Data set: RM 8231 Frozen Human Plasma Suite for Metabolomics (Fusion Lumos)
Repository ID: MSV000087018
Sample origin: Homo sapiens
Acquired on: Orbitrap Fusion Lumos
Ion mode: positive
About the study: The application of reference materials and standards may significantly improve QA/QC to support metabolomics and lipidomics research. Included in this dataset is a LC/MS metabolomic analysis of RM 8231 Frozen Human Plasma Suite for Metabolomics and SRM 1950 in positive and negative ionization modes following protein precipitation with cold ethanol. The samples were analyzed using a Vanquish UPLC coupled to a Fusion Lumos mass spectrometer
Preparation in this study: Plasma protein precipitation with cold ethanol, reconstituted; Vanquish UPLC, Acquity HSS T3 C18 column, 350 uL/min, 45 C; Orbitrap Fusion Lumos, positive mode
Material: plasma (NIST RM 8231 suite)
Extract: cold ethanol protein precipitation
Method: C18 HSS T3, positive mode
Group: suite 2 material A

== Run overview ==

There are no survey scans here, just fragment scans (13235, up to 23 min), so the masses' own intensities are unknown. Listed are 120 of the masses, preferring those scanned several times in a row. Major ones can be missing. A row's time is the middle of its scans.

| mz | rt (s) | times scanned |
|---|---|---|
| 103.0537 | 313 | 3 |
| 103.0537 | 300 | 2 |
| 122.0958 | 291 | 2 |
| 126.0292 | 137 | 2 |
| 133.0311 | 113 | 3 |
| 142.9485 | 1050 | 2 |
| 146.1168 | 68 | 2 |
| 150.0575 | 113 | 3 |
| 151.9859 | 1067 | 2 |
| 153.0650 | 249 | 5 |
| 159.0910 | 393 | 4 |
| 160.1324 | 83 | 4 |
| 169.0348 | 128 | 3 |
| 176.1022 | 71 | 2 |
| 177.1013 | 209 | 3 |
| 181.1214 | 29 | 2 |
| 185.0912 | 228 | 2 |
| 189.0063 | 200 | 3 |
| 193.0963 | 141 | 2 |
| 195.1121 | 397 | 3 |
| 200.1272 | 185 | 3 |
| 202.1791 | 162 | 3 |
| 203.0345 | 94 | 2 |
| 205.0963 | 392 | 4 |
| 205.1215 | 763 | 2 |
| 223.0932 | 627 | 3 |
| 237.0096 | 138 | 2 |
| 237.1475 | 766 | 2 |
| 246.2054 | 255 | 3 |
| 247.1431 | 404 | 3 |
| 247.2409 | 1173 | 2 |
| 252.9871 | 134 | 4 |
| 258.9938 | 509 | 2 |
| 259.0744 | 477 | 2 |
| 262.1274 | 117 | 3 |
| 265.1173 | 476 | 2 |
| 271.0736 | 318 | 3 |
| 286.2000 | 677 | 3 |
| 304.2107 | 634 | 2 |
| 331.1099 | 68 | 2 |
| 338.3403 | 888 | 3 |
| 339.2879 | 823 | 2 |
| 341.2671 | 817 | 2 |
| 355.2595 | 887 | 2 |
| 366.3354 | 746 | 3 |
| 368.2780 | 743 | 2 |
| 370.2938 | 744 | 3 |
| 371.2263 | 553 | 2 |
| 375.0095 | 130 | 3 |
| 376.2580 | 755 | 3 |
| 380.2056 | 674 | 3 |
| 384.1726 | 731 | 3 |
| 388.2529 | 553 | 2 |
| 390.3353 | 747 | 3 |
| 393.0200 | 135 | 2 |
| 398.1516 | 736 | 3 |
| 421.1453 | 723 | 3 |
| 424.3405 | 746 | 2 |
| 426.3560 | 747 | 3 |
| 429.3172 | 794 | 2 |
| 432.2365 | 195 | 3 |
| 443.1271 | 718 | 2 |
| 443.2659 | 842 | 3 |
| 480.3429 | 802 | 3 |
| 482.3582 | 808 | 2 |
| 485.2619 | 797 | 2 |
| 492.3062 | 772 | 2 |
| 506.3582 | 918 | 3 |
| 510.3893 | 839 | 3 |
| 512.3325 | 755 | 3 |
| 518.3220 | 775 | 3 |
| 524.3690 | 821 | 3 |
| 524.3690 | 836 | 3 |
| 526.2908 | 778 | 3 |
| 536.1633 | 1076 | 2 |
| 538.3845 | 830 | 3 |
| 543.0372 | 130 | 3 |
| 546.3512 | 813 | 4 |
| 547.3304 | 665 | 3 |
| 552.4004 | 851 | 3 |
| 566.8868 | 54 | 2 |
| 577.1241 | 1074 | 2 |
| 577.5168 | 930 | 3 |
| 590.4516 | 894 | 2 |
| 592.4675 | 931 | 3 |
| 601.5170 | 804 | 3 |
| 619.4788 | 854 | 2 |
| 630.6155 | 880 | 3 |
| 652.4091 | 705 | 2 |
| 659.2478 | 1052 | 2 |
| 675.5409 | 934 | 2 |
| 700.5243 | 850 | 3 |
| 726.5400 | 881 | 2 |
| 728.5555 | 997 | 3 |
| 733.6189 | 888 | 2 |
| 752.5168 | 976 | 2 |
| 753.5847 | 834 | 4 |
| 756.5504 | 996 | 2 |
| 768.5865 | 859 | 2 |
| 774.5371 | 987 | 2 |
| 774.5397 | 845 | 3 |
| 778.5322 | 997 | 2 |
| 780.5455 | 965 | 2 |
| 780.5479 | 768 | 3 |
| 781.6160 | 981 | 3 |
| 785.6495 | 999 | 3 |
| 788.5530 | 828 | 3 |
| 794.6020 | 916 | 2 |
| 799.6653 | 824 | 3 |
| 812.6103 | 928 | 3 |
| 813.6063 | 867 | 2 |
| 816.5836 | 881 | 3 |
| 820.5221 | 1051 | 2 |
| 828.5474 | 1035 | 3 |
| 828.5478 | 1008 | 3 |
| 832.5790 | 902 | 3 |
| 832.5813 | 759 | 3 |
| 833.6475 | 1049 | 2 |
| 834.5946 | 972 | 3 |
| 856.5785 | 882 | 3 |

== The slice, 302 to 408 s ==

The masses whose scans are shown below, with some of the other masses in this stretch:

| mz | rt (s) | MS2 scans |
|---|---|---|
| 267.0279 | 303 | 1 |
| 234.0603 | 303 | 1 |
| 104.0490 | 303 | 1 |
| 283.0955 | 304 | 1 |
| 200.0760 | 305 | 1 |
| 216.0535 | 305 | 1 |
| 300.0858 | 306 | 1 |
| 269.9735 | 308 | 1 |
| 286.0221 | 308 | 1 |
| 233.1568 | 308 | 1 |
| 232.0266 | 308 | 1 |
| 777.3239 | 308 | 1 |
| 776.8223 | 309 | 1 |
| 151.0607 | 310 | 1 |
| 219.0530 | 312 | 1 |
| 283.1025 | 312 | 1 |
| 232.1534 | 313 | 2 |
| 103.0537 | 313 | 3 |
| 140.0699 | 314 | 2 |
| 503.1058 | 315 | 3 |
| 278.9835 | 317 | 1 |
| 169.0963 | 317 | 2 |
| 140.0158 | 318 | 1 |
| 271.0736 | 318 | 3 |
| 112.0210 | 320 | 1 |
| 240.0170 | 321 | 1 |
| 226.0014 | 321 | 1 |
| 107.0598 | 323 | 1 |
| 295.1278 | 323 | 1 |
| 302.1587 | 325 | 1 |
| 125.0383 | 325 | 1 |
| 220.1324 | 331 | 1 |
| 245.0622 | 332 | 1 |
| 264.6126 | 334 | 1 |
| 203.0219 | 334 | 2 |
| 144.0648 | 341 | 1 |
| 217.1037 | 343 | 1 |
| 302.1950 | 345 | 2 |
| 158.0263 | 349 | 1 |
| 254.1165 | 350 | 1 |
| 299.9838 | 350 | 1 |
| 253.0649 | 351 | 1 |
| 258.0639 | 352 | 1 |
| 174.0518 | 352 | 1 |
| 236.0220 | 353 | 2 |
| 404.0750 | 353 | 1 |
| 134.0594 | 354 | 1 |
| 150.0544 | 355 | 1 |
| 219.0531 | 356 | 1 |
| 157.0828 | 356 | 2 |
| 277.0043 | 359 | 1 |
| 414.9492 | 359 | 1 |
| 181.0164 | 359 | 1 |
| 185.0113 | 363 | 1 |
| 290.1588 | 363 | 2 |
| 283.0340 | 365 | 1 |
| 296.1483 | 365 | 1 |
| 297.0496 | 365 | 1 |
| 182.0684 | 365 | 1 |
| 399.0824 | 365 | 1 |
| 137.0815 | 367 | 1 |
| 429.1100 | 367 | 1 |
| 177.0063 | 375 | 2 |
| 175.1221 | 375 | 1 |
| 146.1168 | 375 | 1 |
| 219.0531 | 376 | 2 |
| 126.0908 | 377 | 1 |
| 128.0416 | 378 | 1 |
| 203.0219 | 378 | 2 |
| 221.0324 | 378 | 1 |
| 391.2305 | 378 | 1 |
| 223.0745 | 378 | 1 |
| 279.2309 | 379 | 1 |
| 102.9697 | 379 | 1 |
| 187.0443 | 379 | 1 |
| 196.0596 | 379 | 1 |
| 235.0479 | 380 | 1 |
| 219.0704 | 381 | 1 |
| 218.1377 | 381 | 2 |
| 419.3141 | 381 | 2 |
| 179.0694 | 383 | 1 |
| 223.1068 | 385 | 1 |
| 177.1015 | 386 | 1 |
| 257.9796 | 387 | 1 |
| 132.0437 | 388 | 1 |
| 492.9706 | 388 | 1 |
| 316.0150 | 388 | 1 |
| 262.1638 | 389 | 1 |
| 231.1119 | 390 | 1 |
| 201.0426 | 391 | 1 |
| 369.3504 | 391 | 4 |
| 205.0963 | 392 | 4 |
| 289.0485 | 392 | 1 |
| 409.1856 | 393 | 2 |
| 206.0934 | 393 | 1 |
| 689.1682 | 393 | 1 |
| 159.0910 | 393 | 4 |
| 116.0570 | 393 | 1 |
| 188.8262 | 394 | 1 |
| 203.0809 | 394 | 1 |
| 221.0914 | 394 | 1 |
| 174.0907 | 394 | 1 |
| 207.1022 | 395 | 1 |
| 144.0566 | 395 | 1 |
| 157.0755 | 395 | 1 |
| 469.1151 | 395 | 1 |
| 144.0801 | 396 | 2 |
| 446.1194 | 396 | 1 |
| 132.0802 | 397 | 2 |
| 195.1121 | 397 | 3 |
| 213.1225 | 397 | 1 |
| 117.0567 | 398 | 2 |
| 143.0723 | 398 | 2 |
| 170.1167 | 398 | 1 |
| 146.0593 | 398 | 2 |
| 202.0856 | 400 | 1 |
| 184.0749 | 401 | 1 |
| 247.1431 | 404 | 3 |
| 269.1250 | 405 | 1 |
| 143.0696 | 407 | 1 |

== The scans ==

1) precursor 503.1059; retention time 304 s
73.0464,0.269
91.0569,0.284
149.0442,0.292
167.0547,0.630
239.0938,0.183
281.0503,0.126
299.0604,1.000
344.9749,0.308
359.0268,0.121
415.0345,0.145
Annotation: Fragments with one fitting formula: 167.0547 C6H7N4O2+, 149.0442 C6H5N4O+.

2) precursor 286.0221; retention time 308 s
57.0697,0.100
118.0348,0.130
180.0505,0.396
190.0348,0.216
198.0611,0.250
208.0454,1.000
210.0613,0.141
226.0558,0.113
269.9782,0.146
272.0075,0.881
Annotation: Fragments with one fitting formula: 57.0697 C4H9+.

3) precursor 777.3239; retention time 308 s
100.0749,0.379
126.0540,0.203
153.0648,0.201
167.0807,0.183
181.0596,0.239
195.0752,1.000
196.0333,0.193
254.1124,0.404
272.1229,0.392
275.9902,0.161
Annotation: Fragments with one fitting formula: 167.0807 C8H11N2O2+, 153.0648 C7H9N2O2+, 126.0540 C6H8NO2+, 100.0749 C5H10NO+.

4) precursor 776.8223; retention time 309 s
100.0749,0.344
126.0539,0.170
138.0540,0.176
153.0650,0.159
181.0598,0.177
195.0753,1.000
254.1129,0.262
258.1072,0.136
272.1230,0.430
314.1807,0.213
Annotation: Fragments with one fitting formula: 153.0650 C7H9N2O2+, 138.0540 C7H8NO2+, 126.0539 C6H8NO2+, 100.0749 C5H10NO+.

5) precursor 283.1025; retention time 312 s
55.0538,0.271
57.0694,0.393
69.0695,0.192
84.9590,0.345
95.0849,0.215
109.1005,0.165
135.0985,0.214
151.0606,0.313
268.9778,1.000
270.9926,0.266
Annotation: Neutral losses: C5H8O4 to 151.0606. Fragments with one fitting formula: 151.0606 C6H7N4O+, 69.0695 C5H9+, 57.0694 C4H9+, 55.0538 C4H7+.

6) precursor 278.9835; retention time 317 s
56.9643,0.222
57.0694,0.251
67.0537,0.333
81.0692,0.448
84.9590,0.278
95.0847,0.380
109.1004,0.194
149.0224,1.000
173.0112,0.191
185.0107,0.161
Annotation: Fragments with one fitting formula: 67.0537 C5H7+, 57.0694 C4H9+.

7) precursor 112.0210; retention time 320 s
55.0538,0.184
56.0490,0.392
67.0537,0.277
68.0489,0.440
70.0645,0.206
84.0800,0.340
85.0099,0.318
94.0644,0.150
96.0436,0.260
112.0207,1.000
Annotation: Ion C5H6NS+, likely [M+H]+ of C5H5NS; structure open.

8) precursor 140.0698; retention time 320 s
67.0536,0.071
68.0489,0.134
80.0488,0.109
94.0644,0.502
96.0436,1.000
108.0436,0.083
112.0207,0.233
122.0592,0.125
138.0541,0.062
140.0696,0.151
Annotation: Ion C7H10NO2+, likely [M+H]+ of C7H9NO2; structure open.
Assigned peaks:
140.0696: C7H10NO2+ (precursor)
122.0592: C7H8NO+
108.0436: C6H6NO+
96.0436: C5H6NO+
94.0644: C6H8N+
80.0488: C5H6N+
68.0489: C4H6N+
67.0536: C5H7+
Chance of each structure for C7H10NO2 [M+H]+:
deferiprone, Cc1c(O)c(O)cc[n+]1C (0.06)
1,6-dimethylpyridin-1-ium-3,4-diol, Cc1cc(O)c(O)c[n+]1C (0.04)
not listed (0.90)

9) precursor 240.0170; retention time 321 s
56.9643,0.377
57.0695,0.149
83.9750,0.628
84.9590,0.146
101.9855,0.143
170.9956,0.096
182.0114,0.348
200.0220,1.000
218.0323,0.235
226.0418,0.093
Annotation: Probably not a sample metabolite as such: calcium adduct ion, CaC8H10NO5+.

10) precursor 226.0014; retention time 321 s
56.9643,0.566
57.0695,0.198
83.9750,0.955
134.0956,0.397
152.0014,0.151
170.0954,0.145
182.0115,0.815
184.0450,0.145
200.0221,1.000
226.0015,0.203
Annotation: Neutral losses: CO2 to 182.0115, C2H2O3 to 152.0014.

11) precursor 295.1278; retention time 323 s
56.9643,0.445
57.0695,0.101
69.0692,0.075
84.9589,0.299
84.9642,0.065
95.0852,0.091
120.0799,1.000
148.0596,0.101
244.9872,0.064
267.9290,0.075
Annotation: Ion formula probably C14H19N2O5+. Class: Carboxylic acids and derivatives.
Assigned peaks:
148.0596: C5H10NO4+
120.0799: C8H10N+
95.0852: C7H11+
69.0692: C5H9+
57.0695: C4H9+

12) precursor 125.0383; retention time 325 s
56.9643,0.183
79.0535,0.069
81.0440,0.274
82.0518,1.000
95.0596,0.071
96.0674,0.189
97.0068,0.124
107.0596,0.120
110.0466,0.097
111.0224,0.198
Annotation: Neutral losses: C2H4 to 97.0068.

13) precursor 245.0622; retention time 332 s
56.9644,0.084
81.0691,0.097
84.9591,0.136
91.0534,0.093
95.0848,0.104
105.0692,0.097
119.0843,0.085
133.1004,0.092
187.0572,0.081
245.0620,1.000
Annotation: Fragments with one fitting formula: 119.0843 C9H11+, 105.0692 C8H9+, 91.0534 C7H7+, 81.0691 C6H9+. Often a marker: 91.0534 (benzyl or tropylium); isomers are possible.

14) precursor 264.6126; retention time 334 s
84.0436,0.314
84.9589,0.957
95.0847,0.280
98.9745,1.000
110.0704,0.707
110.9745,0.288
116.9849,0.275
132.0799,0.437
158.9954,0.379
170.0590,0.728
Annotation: Unknown.

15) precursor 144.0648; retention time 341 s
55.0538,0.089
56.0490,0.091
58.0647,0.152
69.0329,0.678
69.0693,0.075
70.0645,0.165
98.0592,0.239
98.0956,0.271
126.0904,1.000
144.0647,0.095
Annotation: Ion formula C6H10NO3+; adduct and structure open.

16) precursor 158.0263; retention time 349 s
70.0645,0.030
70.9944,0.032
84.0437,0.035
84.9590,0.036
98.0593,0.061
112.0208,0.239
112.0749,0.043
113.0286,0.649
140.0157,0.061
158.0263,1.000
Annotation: [M+H]+ of C6H7NO2S, probably Cc1ncsc1CC(=O)O.
Assigned peaks:
158.0263: C6H8NO2S+ (precursor)
140.0157: C6H6NOS+
112.0208: C5H6NS+
98.0593: C5H8NO+
84.0437: C4H6NO+
70.9944: C3H3S+
70.0645: C4H8N+
Chance of each structure for C6H7NO2S [M+H]+:
Cc1ncsc1CC(=O)O (0.71)
not listed (0.29)

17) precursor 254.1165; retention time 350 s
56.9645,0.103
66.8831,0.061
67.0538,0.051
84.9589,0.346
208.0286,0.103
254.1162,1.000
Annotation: Ion formula probably C16H16NO2+.

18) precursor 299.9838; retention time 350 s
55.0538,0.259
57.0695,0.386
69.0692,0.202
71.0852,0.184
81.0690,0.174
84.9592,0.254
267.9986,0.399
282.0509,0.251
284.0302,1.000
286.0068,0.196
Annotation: Fragments with one fitting formula: 81.0690 C6H9+, 71.0852 C5H11+, 69.0692 C5H9+, 57.0695 C4H9+, 55.0538 C4H7+.

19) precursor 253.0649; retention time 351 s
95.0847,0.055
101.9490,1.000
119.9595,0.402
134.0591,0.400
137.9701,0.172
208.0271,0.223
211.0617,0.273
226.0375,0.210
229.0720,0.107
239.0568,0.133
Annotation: Fragments with one fitting formula: 95.0847 C7H11+.

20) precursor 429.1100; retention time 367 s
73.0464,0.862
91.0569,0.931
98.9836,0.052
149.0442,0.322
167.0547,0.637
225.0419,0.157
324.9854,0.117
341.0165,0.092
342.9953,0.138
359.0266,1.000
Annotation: Reads as siloxane background ion.

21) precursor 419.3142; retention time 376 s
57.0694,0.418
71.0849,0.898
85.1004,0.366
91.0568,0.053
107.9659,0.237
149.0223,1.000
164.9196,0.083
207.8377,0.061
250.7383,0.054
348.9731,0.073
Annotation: Ranked ion formulas (unconfirmed): C26H43O4+, score 0.69. If right, neutral C26H42O4, [M+H]+. Under C26H43O4+: peaks explained: 149.0223 C8H5O3+, 85.1004 C6H13+, 71.0849 C5H11+, 57.0694 C4H9+.

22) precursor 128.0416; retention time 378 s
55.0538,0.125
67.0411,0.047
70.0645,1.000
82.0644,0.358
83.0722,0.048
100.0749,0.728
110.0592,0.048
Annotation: Fragments with one fitting formula: 55.0538 C4H7+.

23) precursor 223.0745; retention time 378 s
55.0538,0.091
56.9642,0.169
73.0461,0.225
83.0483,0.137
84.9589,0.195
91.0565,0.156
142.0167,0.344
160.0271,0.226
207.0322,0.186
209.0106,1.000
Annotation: Fragments with one fitting formula: 83.0483 C5H7O+, 55.0538 C4H7+.

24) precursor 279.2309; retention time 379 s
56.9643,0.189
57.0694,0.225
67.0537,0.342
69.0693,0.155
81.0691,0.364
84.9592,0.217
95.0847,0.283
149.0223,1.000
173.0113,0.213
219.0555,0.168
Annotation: Ion formula C18H31O2+; adduct and structure open. A better scan would help confirm this. Some main peaks are unassigned, so the spectrum may be mixed.

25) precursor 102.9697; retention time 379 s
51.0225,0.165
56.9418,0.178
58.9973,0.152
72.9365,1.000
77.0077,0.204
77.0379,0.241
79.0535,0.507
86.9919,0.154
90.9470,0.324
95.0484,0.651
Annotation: No annotation.

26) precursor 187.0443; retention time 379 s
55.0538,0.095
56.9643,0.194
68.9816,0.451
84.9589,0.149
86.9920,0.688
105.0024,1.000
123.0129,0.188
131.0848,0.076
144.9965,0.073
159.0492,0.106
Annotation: Neutral losses: CO to 159.0492.

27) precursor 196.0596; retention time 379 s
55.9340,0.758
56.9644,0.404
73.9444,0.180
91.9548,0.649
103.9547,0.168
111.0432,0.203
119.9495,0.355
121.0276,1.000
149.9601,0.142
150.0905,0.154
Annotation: Ion formula C9H10NO4+; adduct and structure open. Some main peaks are unassigned, so the spectrum may be mixed.

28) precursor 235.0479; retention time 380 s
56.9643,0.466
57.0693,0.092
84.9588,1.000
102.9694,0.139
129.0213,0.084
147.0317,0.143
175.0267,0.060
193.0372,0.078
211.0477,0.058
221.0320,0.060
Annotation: Probably not a sample metabolite as such: calcium adduct ion, CaC7H15O6+.

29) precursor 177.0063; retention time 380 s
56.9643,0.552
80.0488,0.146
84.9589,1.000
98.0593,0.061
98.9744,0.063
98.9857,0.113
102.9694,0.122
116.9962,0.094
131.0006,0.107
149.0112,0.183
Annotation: Probably not a sample metabolite as such: calcium adduct ion, CaC4H9O5+.

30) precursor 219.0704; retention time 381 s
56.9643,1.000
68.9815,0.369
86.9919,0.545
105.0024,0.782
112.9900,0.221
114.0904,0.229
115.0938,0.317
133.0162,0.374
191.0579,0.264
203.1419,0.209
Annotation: No confident match or formula.

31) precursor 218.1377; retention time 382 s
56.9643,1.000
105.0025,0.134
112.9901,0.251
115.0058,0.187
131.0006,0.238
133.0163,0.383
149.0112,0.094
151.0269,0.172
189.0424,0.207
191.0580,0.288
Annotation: Ion formula C10H20NO4+; adduct and structure open. A better scan would help confirm this. Some main peaks are unassigned, so the spectrum may be mixed.

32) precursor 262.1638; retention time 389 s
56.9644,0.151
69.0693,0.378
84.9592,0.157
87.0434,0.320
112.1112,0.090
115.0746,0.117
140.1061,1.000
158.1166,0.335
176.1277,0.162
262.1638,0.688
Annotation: Ion formula probably C12H24NO5+.
Assigned peaks:
262.1638: C12H24NO5+ (precursor)
176.1277: C8H18NO3+
158.1166: C8H16NO2+
140.1061: C8H14NO+
115.0746: C6H11O2+
112.1112: C7H14N+
87.0434: C4H7O2+
69.0693: C5H9+

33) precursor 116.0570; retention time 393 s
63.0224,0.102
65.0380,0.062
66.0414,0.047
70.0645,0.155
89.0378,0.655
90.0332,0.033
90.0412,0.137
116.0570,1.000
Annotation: Fragments with one fitting formula: 70.0645 C4H8N+. Often a marker: 70.0645 (proline immonium); isomers are possible.

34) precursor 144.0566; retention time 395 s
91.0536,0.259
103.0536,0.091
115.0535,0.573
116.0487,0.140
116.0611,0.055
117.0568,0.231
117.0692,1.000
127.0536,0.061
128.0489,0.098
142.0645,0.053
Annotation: Fragments with one fitting formula: 127.0536 C10H7+, 116.0487 C8H6N+, 115.0535 C9H7+, 103.0536 C8H7+, 91.0536 C7H7+. Often a marker: 91.0536 (benzyl or tropylium); isomers are possible.

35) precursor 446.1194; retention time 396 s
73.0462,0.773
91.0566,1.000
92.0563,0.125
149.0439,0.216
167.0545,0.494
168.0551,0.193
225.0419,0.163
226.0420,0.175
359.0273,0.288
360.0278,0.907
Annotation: Reads as siloxane background ion.

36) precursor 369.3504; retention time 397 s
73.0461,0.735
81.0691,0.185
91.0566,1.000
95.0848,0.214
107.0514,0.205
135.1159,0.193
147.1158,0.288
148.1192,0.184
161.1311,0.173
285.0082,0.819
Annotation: Ion formula C27H45+; adduct and structure open. A better scan would help confirm this. Some main peaks are unassigned, so the spectrum may be mixed.

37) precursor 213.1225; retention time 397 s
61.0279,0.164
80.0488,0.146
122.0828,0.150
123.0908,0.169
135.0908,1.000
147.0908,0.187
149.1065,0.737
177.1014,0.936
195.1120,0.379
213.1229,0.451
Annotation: Ion formula C10H17N2O3+; adduct and structure open.
Assigned peaks:
213.1229: C10H17N2O3+ (precursor)
195.1120: C10H15N2O2+
177.1014: C10H13N2O+
149.1065: C9H13N2+
147.0908: C9H11N2+
135.0908: C8H11N2+
123.0908: C7H11N2+
122.0828: C7H10N2+•
80.0488: C5H6N+
61.0279: C2H5O2+

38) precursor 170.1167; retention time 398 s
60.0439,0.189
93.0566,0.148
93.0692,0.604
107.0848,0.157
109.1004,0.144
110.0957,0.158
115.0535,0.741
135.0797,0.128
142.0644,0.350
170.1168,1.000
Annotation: Ion C9H16NO2+, likely [M+H]+ of C9H15NO2; structure open.
Assigned peaks:
170.1168: C9H16NO2+ (precursor)
135.0797: C9H11O+
110.0957: C7H12N+
109.1004: C8H13+
107.0848: C8H11+
93.0692: C7H9+
93.0566: C6H7N+•
60.0439: C2H6NO+

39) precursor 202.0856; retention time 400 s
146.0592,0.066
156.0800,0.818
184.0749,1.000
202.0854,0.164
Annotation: Best formula C12H11NO2 as [M+H]+; not identified further.
Assigned peaks:
202.0854: C12H12NO2+ (precursor)
184.0749: C12H10NO+
156.0800: C11H10N+
146.0592: C9H8NO+

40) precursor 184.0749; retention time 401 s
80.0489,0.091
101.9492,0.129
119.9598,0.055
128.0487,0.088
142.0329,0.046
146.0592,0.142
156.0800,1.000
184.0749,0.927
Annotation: Ion formula C12H10NO+; adduct and structure open.
Assigned peaks:
184.0749: C12H10NO+ (precursor)
156.0800: C11H10N+
146.0592: C9H8NO+
128.0487: C9H6N+
80.0489: C5H6N+

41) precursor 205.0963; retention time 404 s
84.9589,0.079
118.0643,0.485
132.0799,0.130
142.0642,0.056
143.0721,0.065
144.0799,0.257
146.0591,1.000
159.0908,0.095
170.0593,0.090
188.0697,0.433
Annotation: C11H12N2O2, seen as [M+H]+. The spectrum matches Tryptophan, NC(Cc1c[nH]c2ccccc12)C(=O)O (MSI level 2).
Assigned peaks:
188.0697: C11H10NO2+
170.0593: C11H8NO+
159.0908: C10H11N2+ tryptophan immonium
146.0591: C9H8NO+
144.0799: C10H10N+
142.0642: C10H8N+
132.0799: C9H10N+ (piece *Cc1c[nH]c2ccccc12)
118.0643: C8H8N+ (piece *c1c[nH]c2ccccc12)

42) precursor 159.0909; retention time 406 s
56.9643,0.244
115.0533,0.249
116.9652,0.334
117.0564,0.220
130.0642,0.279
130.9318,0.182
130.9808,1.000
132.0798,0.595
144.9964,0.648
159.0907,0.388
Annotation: Ion formula probably C10H11N2+. Some main peaks are unassigned, so the spectrum may be mixed.

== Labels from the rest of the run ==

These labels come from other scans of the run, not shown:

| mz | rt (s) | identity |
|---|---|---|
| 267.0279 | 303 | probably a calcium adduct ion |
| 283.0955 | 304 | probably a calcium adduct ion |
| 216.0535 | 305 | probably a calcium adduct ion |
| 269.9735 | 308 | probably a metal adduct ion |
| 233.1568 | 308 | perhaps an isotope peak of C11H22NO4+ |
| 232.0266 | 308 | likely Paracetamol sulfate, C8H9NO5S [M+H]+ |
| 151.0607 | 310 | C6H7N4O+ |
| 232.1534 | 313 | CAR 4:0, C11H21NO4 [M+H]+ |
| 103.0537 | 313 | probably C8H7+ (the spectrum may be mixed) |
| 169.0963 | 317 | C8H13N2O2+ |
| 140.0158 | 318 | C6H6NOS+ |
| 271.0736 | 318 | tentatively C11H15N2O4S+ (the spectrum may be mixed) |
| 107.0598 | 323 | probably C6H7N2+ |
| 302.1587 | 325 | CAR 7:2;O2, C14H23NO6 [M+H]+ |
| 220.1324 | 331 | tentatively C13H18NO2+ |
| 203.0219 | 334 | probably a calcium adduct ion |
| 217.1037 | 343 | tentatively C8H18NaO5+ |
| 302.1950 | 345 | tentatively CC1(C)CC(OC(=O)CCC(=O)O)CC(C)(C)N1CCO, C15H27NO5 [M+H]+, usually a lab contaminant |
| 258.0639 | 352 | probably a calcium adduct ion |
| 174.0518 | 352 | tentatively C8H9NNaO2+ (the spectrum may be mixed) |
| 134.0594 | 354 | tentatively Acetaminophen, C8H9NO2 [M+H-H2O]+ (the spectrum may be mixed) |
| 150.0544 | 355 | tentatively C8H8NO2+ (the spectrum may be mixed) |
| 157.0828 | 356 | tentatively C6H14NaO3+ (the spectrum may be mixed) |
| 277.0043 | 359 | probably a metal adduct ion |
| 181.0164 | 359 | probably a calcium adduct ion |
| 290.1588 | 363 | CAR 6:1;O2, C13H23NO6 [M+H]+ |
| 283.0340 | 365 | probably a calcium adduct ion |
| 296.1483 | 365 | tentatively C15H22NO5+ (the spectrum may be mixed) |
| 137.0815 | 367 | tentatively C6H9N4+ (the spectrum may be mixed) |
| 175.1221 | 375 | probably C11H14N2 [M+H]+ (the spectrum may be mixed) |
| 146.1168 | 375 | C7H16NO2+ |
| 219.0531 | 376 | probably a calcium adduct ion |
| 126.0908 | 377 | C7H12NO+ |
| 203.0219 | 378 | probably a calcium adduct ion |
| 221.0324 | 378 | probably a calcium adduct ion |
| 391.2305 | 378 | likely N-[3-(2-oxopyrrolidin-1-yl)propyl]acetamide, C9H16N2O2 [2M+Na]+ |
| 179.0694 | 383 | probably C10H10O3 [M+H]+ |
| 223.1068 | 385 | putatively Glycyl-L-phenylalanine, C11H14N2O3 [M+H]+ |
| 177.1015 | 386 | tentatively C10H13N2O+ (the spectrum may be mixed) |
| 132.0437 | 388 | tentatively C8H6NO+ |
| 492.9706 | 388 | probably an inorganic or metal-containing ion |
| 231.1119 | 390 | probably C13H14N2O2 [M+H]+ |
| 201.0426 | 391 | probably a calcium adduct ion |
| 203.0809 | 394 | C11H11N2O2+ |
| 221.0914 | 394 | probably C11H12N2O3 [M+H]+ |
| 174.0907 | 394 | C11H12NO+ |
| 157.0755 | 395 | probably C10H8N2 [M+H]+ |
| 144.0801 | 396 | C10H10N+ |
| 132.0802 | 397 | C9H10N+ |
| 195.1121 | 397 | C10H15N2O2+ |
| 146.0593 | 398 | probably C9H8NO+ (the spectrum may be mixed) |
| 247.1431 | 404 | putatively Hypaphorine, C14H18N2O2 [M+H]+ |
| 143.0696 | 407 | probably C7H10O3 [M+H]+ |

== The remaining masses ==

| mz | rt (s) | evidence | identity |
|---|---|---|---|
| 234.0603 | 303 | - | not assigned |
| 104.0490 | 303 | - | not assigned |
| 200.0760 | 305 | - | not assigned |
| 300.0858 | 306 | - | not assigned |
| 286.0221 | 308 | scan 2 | not assigned |
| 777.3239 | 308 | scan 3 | not assigned |
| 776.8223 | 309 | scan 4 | not assigned |
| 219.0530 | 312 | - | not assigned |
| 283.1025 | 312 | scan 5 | not assigned |
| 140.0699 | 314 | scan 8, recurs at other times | probably C7H9NO2 [M+H]+ (perhaps background, or a peak's tail) |
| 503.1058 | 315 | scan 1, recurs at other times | not assigned (perhaps background, or a peak's tail) |
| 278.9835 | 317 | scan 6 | not assigned |
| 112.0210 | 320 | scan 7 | probably C5H5NS [M+H]+ |
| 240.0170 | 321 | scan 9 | probably a calcium adduct ion |
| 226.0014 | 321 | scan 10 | not assigned |
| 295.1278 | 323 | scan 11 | tentatively C14H19N2O5+ |
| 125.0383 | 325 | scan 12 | not assigned |
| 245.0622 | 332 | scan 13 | not assigned |
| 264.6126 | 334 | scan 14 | not assigned |
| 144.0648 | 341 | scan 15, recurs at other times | probably C6H10NO3+ (perhaps background, or a peak's tail) |
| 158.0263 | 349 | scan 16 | likely Cc1ncsc1CC(=O)O, C6H7NO2S [M+H]+ |
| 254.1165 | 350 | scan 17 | tentatively C16H16NO2+ |
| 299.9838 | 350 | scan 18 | not assigned |
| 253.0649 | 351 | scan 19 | not assigned |
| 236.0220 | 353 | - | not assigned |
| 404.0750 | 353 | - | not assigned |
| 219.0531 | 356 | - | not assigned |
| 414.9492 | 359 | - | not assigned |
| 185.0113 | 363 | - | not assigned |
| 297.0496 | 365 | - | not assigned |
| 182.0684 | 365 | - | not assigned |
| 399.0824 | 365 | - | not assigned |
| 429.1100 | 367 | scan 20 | probably a siloxane background ion |
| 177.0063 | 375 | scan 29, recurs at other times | probably a calcium adduct ion (perhaps background, or a peak's tail) |
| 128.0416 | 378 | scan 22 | not assigned |
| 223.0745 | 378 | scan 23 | not assigned |
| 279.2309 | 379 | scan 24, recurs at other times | probably C18H31O2+ (the spectrum may be mixed) (perhaps background, or a peak's tail) |
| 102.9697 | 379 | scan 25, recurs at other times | not assigned (perhaps background, or a peak's tail) |
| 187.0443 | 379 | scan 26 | not assigned |
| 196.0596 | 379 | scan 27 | probably C9H10NO4+ (the spectrum may be mixed) |
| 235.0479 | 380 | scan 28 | probably a calcium adduct ion |
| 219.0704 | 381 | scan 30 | not assigned |
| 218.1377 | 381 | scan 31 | probably C10H20NO4+ (the spectrum may be mixed) |
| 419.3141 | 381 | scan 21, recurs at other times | not assigned (perhaps background, or a peak's tail) |
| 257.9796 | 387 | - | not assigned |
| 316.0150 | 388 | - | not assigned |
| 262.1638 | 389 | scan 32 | tentatively C12H24NO5+ |
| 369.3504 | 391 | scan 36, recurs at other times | probably C27H45+ (the spectrum may be mixed) (perhaps background, or a peak's tail) |
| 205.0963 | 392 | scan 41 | putatively Tryptophan, C11H12N2O2 [M+H]+ |
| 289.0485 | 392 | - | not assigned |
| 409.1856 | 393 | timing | probably [2M+H]+ of the molecule that gives 205.0963 (putatively Tryptophan) |
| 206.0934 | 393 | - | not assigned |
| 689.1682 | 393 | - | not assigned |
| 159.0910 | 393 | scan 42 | tentatively C10H11N2+ (the spectrum may be mixed) |
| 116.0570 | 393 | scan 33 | not assigned |
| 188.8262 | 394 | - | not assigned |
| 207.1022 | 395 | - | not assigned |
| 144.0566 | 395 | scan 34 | not assigned |
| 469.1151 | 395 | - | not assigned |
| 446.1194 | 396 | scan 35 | probably a siloxane background ion |
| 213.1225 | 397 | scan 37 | C10H17N2O3+ |
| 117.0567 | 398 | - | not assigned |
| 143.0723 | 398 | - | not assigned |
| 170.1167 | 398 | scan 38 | probably C9H15NO2 [M+H]+ |
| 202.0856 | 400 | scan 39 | probably C12H11NO2 [M+H]+ |
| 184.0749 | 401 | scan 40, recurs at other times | C12H10NO+ (perhaps background, or a peak's tail) |
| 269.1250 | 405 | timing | probably [M+Na]+ of the molecule that gives 247.1431 (putatively Hypaphorine) |

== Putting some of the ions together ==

- At 392 s, 2 masses probably come from one molecule, putatively Tryptophan (C11H12N2O2): 205.0963 [M+H]+ and 409.1856 [2M+H]+.
- At 404 s, 2 masses probably come from one molecule, putatively Hypaphorine (C14H18N2O2): 247.1431 [M+H]+ and 269.1250 [M+Na]+.